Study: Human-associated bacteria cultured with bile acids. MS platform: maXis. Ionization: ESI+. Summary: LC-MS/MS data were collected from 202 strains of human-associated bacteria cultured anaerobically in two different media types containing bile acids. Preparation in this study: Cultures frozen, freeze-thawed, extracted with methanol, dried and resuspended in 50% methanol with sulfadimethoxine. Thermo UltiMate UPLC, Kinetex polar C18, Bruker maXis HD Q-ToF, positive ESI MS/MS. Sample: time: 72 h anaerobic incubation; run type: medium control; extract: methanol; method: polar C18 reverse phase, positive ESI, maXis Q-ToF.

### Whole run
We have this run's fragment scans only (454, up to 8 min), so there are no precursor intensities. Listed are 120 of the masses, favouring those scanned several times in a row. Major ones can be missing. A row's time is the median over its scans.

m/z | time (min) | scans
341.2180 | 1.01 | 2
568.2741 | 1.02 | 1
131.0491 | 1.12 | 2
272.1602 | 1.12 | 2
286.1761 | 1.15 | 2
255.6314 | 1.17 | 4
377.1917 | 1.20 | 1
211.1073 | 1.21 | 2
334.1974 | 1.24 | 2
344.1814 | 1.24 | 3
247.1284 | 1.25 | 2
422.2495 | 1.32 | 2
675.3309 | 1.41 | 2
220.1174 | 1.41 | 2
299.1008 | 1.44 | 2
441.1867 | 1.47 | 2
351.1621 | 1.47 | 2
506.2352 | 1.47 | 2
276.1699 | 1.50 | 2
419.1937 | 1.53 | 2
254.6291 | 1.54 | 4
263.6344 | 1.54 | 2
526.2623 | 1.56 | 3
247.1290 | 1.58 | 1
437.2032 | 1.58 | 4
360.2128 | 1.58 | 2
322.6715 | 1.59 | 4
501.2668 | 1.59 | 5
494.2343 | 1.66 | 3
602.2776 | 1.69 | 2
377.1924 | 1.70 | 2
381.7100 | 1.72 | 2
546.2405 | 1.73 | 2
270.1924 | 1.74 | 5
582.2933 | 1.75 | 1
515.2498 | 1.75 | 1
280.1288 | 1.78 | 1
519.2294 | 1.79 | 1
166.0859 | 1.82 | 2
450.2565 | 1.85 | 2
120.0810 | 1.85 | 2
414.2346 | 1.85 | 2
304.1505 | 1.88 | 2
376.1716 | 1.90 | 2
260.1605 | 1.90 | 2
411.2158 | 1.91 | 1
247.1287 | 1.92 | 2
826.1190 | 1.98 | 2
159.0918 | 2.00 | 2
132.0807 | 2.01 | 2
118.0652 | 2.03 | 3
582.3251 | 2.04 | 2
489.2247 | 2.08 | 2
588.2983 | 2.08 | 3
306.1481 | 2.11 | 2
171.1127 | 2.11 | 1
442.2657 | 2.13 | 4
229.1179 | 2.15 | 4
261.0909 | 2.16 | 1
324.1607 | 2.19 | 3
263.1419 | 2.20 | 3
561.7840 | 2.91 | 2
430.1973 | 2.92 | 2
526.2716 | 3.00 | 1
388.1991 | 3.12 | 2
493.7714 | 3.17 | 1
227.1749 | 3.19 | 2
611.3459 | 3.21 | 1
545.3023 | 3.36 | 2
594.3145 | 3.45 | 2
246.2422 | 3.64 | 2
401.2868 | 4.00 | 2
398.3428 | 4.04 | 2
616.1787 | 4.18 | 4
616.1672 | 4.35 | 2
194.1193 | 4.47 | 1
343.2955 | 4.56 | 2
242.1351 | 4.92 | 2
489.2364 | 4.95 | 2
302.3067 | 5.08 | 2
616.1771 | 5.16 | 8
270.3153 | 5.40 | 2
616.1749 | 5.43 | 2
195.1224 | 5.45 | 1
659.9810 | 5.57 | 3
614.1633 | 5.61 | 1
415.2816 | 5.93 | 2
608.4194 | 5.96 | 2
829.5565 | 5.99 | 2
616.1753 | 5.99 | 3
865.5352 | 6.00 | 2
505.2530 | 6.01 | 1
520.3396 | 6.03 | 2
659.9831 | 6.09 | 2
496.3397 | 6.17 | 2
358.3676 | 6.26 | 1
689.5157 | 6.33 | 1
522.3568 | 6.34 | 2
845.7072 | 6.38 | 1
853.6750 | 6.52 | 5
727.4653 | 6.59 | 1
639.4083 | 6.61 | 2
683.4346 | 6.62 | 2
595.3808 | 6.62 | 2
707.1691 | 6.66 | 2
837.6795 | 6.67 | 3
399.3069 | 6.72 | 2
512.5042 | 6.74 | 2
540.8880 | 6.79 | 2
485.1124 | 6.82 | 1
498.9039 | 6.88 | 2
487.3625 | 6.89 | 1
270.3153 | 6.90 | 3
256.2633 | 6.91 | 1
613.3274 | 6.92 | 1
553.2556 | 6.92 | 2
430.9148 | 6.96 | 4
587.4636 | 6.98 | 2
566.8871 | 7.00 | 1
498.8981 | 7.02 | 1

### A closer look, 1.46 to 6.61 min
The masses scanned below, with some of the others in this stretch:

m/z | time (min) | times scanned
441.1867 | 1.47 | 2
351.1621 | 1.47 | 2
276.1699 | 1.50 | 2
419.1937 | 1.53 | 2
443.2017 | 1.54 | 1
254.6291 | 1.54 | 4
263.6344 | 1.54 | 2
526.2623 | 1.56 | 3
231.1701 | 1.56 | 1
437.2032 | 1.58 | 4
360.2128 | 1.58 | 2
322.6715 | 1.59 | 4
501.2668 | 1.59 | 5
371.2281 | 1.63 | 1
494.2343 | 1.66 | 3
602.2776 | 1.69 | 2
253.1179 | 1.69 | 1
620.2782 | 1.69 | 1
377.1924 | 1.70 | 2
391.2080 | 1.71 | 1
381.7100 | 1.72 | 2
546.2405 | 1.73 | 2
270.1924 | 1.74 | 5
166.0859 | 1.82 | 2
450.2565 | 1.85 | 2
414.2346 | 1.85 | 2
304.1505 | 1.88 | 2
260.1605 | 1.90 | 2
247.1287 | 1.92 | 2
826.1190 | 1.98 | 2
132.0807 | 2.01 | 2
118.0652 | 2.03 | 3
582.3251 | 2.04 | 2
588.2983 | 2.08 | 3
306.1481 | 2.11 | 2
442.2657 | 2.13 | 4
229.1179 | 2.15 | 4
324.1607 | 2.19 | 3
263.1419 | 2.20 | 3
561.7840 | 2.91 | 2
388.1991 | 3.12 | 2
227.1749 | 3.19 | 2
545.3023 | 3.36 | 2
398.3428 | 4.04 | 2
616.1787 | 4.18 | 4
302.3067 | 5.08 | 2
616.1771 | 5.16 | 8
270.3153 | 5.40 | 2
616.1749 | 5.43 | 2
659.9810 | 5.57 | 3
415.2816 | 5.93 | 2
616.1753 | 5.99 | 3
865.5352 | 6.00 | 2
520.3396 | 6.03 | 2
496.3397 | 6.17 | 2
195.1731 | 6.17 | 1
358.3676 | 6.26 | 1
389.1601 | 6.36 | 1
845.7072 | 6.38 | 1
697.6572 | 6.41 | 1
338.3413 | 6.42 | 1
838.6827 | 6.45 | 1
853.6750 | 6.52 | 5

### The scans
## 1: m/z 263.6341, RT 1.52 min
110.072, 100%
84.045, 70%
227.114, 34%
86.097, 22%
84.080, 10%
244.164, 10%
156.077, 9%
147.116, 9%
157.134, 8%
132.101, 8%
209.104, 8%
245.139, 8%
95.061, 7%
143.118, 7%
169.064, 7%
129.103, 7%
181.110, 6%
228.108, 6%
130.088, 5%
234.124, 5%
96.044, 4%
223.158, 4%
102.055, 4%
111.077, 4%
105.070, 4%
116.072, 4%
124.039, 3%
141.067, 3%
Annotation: No annotation.

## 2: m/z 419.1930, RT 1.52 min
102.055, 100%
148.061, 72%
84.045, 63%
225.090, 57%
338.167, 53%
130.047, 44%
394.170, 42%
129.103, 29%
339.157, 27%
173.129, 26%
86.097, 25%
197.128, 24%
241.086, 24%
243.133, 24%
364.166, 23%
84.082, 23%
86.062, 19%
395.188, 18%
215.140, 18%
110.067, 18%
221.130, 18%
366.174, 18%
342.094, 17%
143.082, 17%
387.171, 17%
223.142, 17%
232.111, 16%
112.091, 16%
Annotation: Tentative composition C20H27N4O6+. Another ion of the same compound would help confirm this.
Annotated peaks: 339.157 = C16H23N2O6+ (C4H4N2 lost) | 241.086 = C15H13O3+ | 232.111 = C14H16O3+• | 225.090 = C13H11N3O+• | 221.130 = C12H17N2O2+ | 215.140 = C10H19N2O3+ | 197.128 = C10H17N2O2+ | 173.129 = C8H17N2O2+ | 148.061 = C5H10NO4+ | 143.082 = C6H11N2O2+ | 129.103 = C6H13N2O+ | 102.055 = C4H8NO2+ | 86.097 = C5H12N+ | 84.045 = C4H6NO+

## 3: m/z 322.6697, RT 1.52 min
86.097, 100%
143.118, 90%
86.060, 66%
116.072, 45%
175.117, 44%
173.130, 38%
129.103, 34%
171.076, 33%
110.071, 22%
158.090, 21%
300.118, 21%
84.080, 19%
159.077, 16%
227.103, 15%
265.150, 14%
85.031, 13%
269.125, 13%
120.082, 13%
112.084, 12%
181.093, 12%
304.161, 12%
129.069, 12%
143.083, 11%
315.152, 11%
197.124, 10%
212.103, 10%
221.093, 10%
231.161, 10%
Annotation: By mass alone: 110.071 C5H8N3+, 86.097 C5H12N+, 86.060 C4H8NO+, 84.080 C5H10N+. Often a marker: 110.071 (histidine immonium), 86.097 (leucine or isoleucine immonium), 84.080 (lysine or pipecolate immonium); isomers are possible.

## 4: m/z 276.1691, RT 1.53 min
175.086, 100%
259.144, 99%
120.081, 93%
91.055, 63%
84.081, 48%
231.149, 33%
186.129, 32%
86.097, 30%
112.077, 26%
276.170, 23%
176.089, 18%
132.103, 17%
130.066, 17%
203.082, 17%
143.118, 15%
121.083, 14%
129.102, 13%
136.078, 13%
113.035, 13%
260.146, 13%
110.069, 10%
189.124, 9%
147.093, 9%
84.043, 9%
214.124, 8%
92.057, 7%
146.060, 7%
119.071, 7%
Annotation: The ion is C15H22N3O2+.
Annotated peaks: 276.170 = precursor | 259.144 = C15H19N2O2+ (NH3 lost) | 231.149 = C14H19N2O+ (CH3NO lost) | 214.124 = C14H16NO+ (CH6N2O lost) | 203.082 = C11H11N2O2+ (C4H11N lost) | 186.129 = C13H16N+ (C2H6N2O2 lost) | 147.093 = C9H11N2+ | 146.060 = C9H8NO+ | 143.118 = C7H15N2O+ | 132.103 = C6H14NO2+ | 130.066 = C9H8N+ | 129.102 = C6H13N2O+ | 120.081 = C8H10N+ | 113.035 = C4H5N2O2+ | 112.077 = C6H10NO+ | 91.055 = C7H7+ | 86.097 = C5H12N+ | 84.081 = C5H10N+
Possible structures for C15H21N3O2 [M+H]+ (probability): 3-(4-aminobutyl)-6-benzylpiperazine-2,5-dione, NCCCCC1NC(=O)C(Cc2ccccc2)NC1=O 0.41 | other 0.59

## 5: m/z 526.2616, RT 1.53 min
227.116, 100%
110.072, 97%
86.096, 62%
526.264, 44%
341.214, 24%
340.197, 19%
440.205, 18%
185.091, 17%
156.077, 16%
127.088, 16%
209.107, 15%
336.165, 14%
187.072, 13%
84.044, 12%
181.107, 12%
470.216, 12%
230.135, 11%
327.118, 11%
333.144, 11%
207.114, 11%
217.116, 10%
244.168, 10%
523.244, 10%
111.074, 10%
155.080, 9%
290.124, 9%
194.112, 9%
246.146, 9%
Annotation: Tentative composition C22H36N7O8+.
Annotated peaks: 526.264 = precursor | 341.214 = C11H29N6O6+ | 327.118 = C14H19N2O7+ | 227.116 = C11H17NO4+• | 209.107 = C14H13N2+ | 207.114 = C11H15N2O2+ | 187.072 = C7H11N2O4+ | 185.091 = C8H13N2O3+ | 181.107 = C7H17O5+ | 156.077 = C6H10N3O2+ | 110.072 = C5H8N3+ | 86.096 = C5H12N+ | 84.044 = C4H6NO+
Possible structures for C22H35N7O8 [M+H]+ (probability): CC(C)CC(NC(=O)CNC(=O)CCC(N)C(=O)O)C(=O)NC(C)C(=O)NC(Cc1cnc[nH]1)C(=O)O (in silico) 0.04 | CCC(C)C(NC(=O)C(C)NC(=O)C(Cc1cnc[nH]1)NC(=O)CN)C(=O)NC(CCC(=O)O)C(=O)O 0.03 | CC(C)CC(NC(=O)CNC(=O)C(N)CCC(=O)O)C(=O)NC(Cc1cnc[nH]1)C(=O)NC(C)C(=O)O 0.03 | other 0.90

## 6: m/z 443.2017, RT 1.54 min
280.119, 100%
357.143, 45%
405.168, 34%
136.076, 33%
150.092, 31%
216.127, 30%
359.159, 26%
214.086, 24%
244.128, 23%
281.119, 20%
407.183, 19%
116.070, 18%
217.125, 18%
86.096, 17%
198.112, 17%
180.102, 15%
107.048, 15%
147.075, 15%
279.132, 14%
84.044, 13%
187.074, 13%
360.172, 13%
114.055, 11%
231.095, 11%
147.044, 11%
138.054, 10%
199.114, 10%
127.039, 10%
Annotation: Tentative composition C20H31N2O9+.
Annotated peaks: 407.183 = C20H27N2O7+ (2 H2O lost) | 280.119 = C14H18NO5+ | 216.127 = C13H16N2O+• | 214.086 = C13H12NO2+ | 198.112 = C10H16NO3+ | 180.102 = C10H14NO2+ | 150.092 = C9H12NO+ | 147.044 = C9H7O2+ | 136.076 = C8H10NO+ | 127.039 = C6H7O3+ | 116.070 = C5H10NO2+ | 114.055 = C5H8NO2+ | 86.096 = C5H12N+ | 84.044 = C4H6NO+
Possible structures for C20H30N2O9 [M+H]+ (probability): CC(C)C(NC(=O)C(Cc1ccc(O)cc1)NCC(=O)C(O)C(O)C(O)CO)C(=O)O (in silico) 0.06 | CC(C)C(NC(=O)C(Cc1ccc(O)cc1)NCC1(O)OC(CO)C(O)C1O)C(=O)O (in silico) 0.05 | other 0.89

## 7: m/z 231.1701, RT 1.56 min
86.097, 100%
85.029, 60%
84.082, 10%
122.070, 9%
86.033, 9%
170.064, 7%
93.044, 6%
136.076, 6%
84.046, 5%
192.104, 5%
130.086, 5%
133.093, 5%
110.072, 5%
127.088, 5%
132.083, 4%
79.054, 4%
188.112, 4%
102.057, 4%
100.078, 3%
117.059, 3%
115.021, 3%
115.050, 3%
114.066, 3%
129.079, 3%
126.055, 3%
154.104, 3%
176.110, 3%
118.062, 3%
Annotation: Likely formula C11H22N2O3 ([M+H]+, ion C11H23N2O3+).
Annotated peaks: 136.076 = C8H10NO+ | 130.086 = C6H12NO2+ | 93.044 = C5H5N2+ | 86.097 = C5H12N+ | 85.029 = C4H5O2+

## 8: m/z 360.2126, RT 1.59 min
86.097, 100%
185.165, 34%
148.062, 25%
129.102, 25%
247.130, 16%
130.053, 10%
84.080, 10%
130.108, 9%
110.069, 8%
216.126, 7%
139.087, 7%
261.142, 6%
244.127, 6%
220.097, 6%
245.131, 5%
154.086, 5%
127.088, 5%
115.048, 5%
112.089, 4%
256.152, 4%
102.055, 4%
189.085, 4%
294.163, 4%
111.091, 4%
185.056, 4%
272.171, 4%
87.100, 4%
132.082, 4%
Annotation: Tentatively Leu-Val-Glu, CC(C)CC(N)C(=O)NC(C(=O)NC(CCC(=O)O)C(=O)O)C(C)C or a related isomer (C16H29N3O6, [M+H]+).
Annotated peaks: 256.152 = C8H22N3O6+ | 247.130 = C10H19N2O5+ | 185.165 = C10H21N2O+ | 154.086 = C8H12NO2+ | 148.062 = C8H8N2O+• | 139.087 = C7H11N2O+ | 130.053 = C8H6N2+• | 129.102 = C6H13N2O+ | 102.055 = C4H8NO2+ | 86.097 = C5H12N+ | 84.080 = C5H10N+
Possible structures for C16H29N3O6 [M+H]+ (probability): Leu-Val-Glu, CC(C)CC(N)C(=O)NC(C(=O)NC(CCC(=O)O)C(=O)O)C(C)C 0.28 | Ile-Val-Glu, CCC(C)C(N)C(=O)NC(C(=O)NC(CCC(=O)O)C(=O)O)C(C)C 0.13 | other 0.59

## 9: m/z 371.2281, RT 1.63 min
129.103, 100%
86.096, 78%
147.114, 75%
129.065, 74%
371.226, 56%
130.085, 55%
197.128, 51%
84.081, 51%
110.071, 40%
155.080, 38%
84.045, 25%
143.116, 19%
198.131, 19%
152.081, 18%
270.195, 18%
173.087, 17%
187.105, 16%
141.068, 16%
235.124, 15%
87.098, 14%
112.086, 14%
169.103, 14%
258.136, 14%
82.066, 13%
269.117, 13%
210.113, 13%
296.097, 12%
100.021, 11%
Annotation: By mass alone: 152.081 C7H10N3O+, 129.103 C6H13N2O+, 110.071 C5H8N3+, 86.096 C5H12N+, 84.081 C5H10N+, 84.045 C4H6NO+. Often a marker: 110.071 (histidine immonium), 86.096 (leucine or isoleucine immonium), 84.081 (lysine or pipecolate immonium); isomers are possible.

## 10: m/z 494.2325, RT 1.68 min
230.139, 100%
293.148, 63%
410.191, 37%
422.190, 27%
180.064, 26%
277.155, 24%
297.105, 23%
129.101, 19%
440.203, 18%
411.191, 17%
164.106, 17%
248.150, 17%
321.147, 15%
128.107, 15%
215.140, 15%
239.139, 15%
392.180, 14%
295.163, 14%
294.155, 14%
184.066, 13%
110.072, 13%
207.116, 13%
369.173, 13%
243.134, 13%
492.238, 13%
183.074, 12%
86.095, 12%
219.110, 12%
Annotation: Tentative composition C20H36N3O11+. A better scan would help confirm this.
Annotated peaks: 440.203 = C20H30N3O8+ (3 H2O lost) | 422.190 = C17H30N2O10+• | 410.191 = C19H28N3O7+ | 392.180 = C16H28N2O9+• | 294.155 = C12H24NO7+ | 248.150 = C11H22NO5+ | 243.134 = C11H19N2O4+ | 239.139 = C12H19N2O3+ | 230.139 = C11H20NO4+ | 215.140 = C10H19N2O3+ | 207.116 = C16H15+ | 128.107 = C7H14NO+ | 110.072 = C5H8N3+

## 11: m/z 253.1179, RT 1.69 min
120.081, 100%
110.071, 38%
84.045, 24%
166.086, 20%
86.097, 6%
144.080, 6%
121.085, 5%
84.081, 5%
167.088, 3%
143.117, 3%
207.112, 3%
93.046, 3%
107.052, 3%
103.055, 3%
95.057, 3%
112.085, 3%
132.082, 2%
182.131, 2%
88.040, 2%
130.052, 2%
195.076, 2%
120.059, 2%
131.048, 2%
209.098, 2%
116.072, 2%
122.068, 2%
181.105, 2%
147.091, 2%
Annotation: Tentatively Ser-phe, NC(CO)C(=O)NC(Cc1ccccc1)C(=O)O or a related isomer (C12H16N2O4, [M+H]+).
Annotated peaks: 166.086 = C9H12NO2+ (C3H5NO2 lost) | 144.080 = C10H10N+ | 120.081 = C8H10N+ | 86.097 = C5H12N+ | 84.081 = C5H10N+ | 84.045 = C4H6NO+

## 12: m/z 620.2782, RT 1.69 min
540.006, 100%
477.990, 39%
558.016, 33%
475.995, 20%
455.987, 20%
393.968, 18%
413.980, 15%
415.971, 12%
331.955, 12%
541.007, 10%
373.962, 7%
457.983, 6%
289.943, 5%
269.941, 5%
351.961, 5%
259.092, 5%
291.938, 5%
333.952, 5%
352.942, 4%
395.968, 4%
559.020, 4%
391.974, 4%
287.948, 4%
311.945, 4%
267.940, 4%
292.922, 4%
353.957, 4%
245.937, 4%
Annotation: The ion is C25H42N5O13+. A better scan would help confirm this. Some main peaks are unassigned, so the spectrum may be mixed.

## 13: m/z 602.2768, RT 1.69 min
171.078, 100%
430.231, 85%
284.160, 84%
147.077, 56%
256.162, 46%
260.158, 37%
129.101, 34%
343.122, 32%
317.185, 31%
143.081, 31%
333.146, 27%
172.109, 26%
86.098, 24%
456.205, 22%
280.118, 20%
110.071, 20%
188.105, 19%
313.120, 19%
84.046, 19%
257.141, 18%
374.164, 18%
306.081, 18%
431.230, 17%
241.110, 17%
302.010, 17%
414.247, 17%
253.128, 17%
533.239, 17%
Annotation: Likely formula C24H39N7O11 ([M+H]+, ion C24H40N7O11+). A better scan would help confirm this.
Annotated peaks: 456.205 = C14H30N7O10+ | 430.231 = C18H32N5O7+ | 374.164 = C9H24N7O9+ | 333.146 = C17H21N2O5+ | 284.160 = C13H22N3O4+ | 280.118 = C14H18NO5+ | 256.162 = C7H22N5O5+ | 253.128 = C10H21O7+ | 241.110 = C15H15NO2+• | 172.109 = C7H14N3O2+ | 147.077 = C5H11N2O3+ | 110.071 = C5H8N3+

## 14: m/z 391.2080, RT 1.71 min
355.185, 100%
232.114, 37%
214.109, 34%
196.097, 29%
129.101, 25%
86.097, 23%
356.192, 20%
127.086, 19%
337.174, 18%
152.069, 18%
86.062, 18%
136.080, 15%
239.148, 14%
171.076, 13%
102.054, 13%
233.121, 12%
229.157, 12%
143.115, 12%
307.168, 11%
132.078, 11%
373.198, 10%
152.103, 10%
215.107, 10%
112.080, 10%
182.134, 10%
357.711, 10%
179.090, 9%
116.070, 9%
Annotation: Likely formula C17H30N2O8 ([M+H]+, ion C17H31N2O8+). A better scan would help confirm this.
Annotated peaks: 373.198 = C17H29N2O7+ (H2O lost) | 355.185 = C17H27N2O6+ (2 H2O lost) | 239.148 = C10H23O6+ | 215.107 = C14H15O2+ | 214.109 = C10H16NO4+ | 196.097 = C10H14NO3+ | 171.076 = C7H11N2O3+ | 127.086 = C6H11N2O+ | 102.054 = C4H8NO2+ | 86.097 = C5H12N+

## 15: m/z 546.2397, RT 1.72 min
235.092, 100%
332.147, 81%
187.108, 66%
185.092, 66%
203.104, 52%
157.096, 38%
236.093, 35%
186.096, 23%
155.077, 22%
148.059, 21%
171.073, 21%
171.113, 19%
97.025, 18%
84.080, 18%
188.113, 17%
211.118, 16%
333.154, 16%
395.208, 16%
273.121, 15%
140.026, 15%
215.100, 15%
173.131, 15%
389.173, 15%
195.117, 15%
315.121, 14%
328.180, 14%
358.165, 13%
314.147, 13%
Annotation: Tentative composition C22H36N5O11+.
Annotated peaks: 389.173 = C20H25N2O6+ | 358.165 = C20H24NO5+ | 333.154 = C15H25O8+ | 328.180 = C19H24N2O3+• | 215.100 = C4H15N4O6+ | 211.118 = C8H19O6+ | 203.104 = C8H15N2O4+ | 195.117 = C15H15+ | 187.108 = C8H15N2O3+ | 185.092 = C8H13N2O3+ | 171.113 = C8H15N2O2+ | 84.080 = C5H10N+

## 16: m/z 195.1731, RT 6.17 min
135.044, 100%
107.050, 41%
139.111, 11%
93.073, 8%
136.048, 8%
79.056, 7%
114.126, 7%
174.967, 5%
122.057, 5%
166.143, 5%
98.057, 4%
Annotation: Likely formula C13H22O ([M+H]+, ion C13H23O+). Some main peaks are unassigned, so the spectrum may be mixed.

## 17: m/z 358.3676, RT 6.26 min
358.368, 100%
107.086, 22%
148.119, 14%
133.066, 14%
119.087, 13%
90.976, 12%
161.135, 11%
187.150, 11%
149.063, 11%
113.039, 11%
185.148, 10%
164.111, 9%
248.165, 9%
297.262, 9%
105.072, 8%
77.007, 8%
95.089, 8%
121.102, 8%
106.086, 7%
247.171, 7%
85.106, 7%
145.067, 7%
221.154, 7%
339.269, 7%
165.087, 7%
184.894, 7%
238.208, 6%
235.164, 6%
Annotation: Tentative composition C22H48NO2+.

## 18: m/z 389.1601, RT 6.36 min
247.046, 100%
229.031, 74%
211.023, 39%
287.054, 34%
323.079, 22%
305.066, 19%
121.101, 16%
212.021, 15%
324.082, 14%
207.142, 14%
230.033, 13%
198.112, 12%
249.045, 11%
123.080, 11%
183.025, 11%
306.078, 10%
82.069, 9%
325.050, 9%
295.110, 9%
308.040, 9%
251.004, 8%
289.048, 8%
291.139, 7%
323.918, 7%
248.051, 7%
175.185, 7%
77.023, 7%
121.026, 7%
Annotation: By mass alone: 121.101 C9H13+, 77.023 C2H5O3+.

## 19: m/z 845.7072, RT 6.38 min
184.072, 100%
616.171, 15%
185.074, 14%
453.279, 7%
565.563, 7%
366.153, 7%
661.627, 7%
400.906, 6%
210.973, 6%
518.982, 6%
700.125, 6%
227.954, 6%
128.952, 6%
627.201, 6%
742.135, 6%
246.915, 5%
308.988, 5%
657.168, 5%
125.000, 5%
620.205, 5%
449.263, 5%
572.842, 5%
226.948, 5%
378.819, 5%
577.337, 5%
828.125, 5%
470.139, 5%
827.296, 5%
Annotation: Tentative composition C48H98N2O7P+.

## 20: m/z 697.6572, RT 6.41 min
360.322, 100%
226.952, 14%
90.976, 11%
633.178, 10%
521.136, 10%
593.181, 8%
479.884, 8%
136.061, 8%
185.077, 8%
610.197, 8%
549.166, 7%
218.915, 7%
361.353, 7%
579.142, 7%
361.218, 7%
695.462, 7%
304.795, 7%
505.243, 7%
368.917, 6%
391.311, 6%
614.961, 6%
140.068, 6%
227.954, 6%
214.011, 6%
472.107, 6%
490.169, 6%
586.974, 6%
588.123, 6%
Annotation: The ion is C44H86N2NaO2+. A better scan would help confirm this.

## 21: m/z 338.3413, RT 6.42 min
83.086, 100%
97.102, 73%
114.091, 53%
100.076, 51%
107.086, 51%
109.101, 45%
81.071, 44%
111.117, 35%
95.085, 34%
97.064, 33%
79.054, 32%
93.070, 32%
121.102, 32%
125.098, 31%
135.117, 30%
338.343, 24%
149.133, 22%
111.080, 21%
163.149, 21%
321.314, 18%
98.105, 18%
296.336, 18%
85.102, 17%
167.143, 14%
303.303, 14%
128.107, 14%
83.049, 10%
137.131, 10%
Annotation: Likely formula C22H43NO ([M+H]+, ion C22H44NO+). Class: Fatty Acyls.
Annotated peaks: 338.343 = precursor | 321.314 = C22H41O+ (NH3 lost) | 167.143 = C11H19O+ | 163.149 = C12H19+ | 149.133 = C11H17+ | 135.117 = C10H15+ | 128.107 = C7H14NO+ | 121.102 = C9H13+ | 114.091 = C6H12NO+ | 111.117 = C8H15+ | 111.080 = C7H11O+ | 109.101 = C8H13+ | 107.086 = C8H11+ | 100.076 = C5H10NO+ | 97.102 = C7H13+ | 97.064 = C6H9O+ | 93.070 = C7H9+ | 85.102 = C6H13+ | 83.086 = C6H11+ | 83.049 = C5H7O+ | 81.071 = C6H9+ | 79.054 = C6H7+

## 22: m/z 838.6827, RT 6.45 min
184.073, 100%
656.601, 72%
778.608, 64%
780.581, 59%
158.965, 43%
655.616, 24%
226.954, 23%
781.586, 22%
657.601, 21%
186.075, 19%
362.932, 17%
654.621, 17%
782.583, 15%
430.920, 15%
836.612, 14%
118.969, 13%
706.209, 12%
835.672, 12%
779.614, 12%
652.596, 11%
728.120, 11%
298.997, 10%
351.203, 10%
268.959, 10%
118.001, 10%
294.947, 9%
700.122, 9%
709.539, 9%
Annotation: Tentative composition C47H95N2NaO6P+. The selected precursor is its M+1 isotope peak.

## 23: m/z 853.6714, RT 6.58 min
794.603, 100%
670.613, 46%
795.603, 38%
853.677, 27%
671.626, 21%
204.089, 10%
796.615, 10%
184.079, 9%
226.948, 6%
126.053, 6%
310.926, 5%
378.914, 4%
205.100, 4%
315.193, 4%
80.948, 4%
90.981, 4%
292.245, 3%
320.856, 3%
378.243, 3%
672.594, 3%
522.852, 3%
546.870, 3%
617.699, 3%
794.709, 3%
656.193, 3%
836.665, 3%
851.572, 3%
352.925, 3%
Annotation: Likely the lipid SM 42:1;O3 (C47H95N2O7P, [M+Na]+).
Annotated peaks: 853.677 = precursor | 795.603 = C43H85N2NaO7P+ (C4H10 lost) | 794.603 = C44H86NNaO7P+ (C3H9N lost) | 205.100 = C16H13+ | 126.053 = C4H9NNaO2+

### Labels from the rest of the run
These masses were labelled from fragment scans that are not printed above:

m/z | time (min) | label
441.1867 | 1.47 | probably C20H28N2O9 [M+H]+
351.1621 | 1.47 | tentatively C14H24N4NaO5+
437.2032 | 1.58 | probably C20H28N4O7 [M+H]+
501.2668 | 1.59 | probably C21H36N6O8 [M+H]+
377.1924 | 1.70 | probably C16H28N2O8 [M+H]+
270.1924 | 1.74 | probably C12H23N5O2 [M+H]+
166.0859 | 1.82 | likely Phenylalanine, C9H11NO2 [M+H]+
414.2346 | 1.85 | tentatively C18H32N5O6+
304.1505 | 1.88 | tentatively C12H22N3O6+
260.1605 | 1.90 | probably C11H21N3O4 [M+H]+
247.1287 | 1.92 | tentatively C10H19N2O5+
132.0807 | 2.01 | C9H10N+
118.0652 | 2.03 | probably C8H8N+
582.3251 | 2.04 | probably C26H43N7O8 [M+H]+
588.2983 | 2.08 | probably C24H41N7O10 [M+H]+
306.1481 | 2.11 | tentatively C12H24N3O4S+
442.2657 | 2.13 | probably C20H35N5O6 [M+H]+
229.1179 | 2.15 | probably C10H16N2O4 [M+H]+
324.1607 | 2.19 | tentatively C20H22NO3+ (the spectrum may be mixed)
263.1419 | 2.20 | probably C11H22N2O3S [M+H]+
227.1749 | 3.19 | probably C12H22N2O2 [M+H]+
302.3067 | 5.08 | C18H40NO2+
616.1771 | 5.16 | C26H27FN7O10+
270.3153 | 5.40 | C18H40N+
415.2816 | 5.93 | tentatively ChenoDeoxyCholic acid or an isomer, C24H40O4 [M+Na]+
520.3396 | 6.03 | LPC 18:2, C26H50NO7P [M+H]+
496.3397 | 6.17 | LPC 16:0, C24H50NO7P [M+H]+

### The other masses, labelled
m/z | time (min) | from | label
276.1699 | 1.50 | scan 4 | C15H22N3O2+
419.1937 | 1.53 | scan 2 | tentatively C20H27N4O6+
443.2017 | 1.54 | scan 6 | tentatively C20H31N2O9+
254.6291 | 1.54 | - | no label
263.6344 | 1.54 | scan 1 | no label
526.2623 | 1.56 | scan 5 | tentatively C22H36N7O8+
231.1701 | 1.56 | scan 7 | probably C11H22N2O3 [M+H]+
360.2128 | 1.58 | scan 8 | tentatively Leu-Val-Glu or an isomer, C16H29N3O6 [M+H]+
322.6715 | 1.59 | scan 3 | no label
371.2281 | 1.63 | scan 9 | no label
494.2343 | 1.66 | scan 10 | tentatively C20H36N3O11+
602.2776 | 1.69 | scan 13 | probably C24H39N7O11 [M+H]+
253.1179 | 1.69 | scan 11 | tentatively Ser-phe or an isomer, C12H16N2O4 [M+H]+
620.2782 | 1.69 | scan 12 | probably C25H42N5O13+ (the spectrum may be mixed)
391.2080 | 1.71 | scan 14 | probably C17H30N2O8 [M+H]+
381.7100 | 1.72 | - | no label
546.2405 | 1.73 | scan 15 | tentatively C22H36N5O11+
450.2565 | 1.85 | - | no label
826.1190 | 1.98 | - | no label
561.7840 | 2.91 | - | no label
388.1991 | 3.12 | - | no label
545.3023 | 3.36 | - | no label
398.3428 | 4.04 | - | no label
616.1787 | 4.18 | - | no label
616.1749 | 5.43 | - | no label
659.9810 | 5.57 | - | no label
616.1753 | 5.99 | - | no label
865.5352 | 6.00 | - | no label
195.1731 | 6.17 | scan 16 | probably C13H22O [M+H]+ (the spectrum may be mixed)
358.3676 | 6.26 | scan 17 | tentatively C22H48NO2+
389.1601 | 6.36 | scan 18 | no label
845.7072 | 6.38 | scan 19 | tentatively C48H98N2O7P+
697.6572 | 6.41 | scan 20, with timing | probably [2M+Na]+ of the molecule that gives 338.3413 (C22H43NO)
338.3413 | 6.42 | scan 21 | probably C22H43NO [M+H]+
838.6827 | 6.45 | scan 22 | perhaps an isotope peak of C47H95N2NaO6P+
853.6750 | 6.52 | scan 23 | likely SM 42:1;O3, C47H95N2O7P [M+Na]+

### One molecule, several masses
- At 6.42 min, 2 masses probably come from one molecule, C22H43NO: 338.3413 [M+H]+ and 697.6572 [2M+Na]+.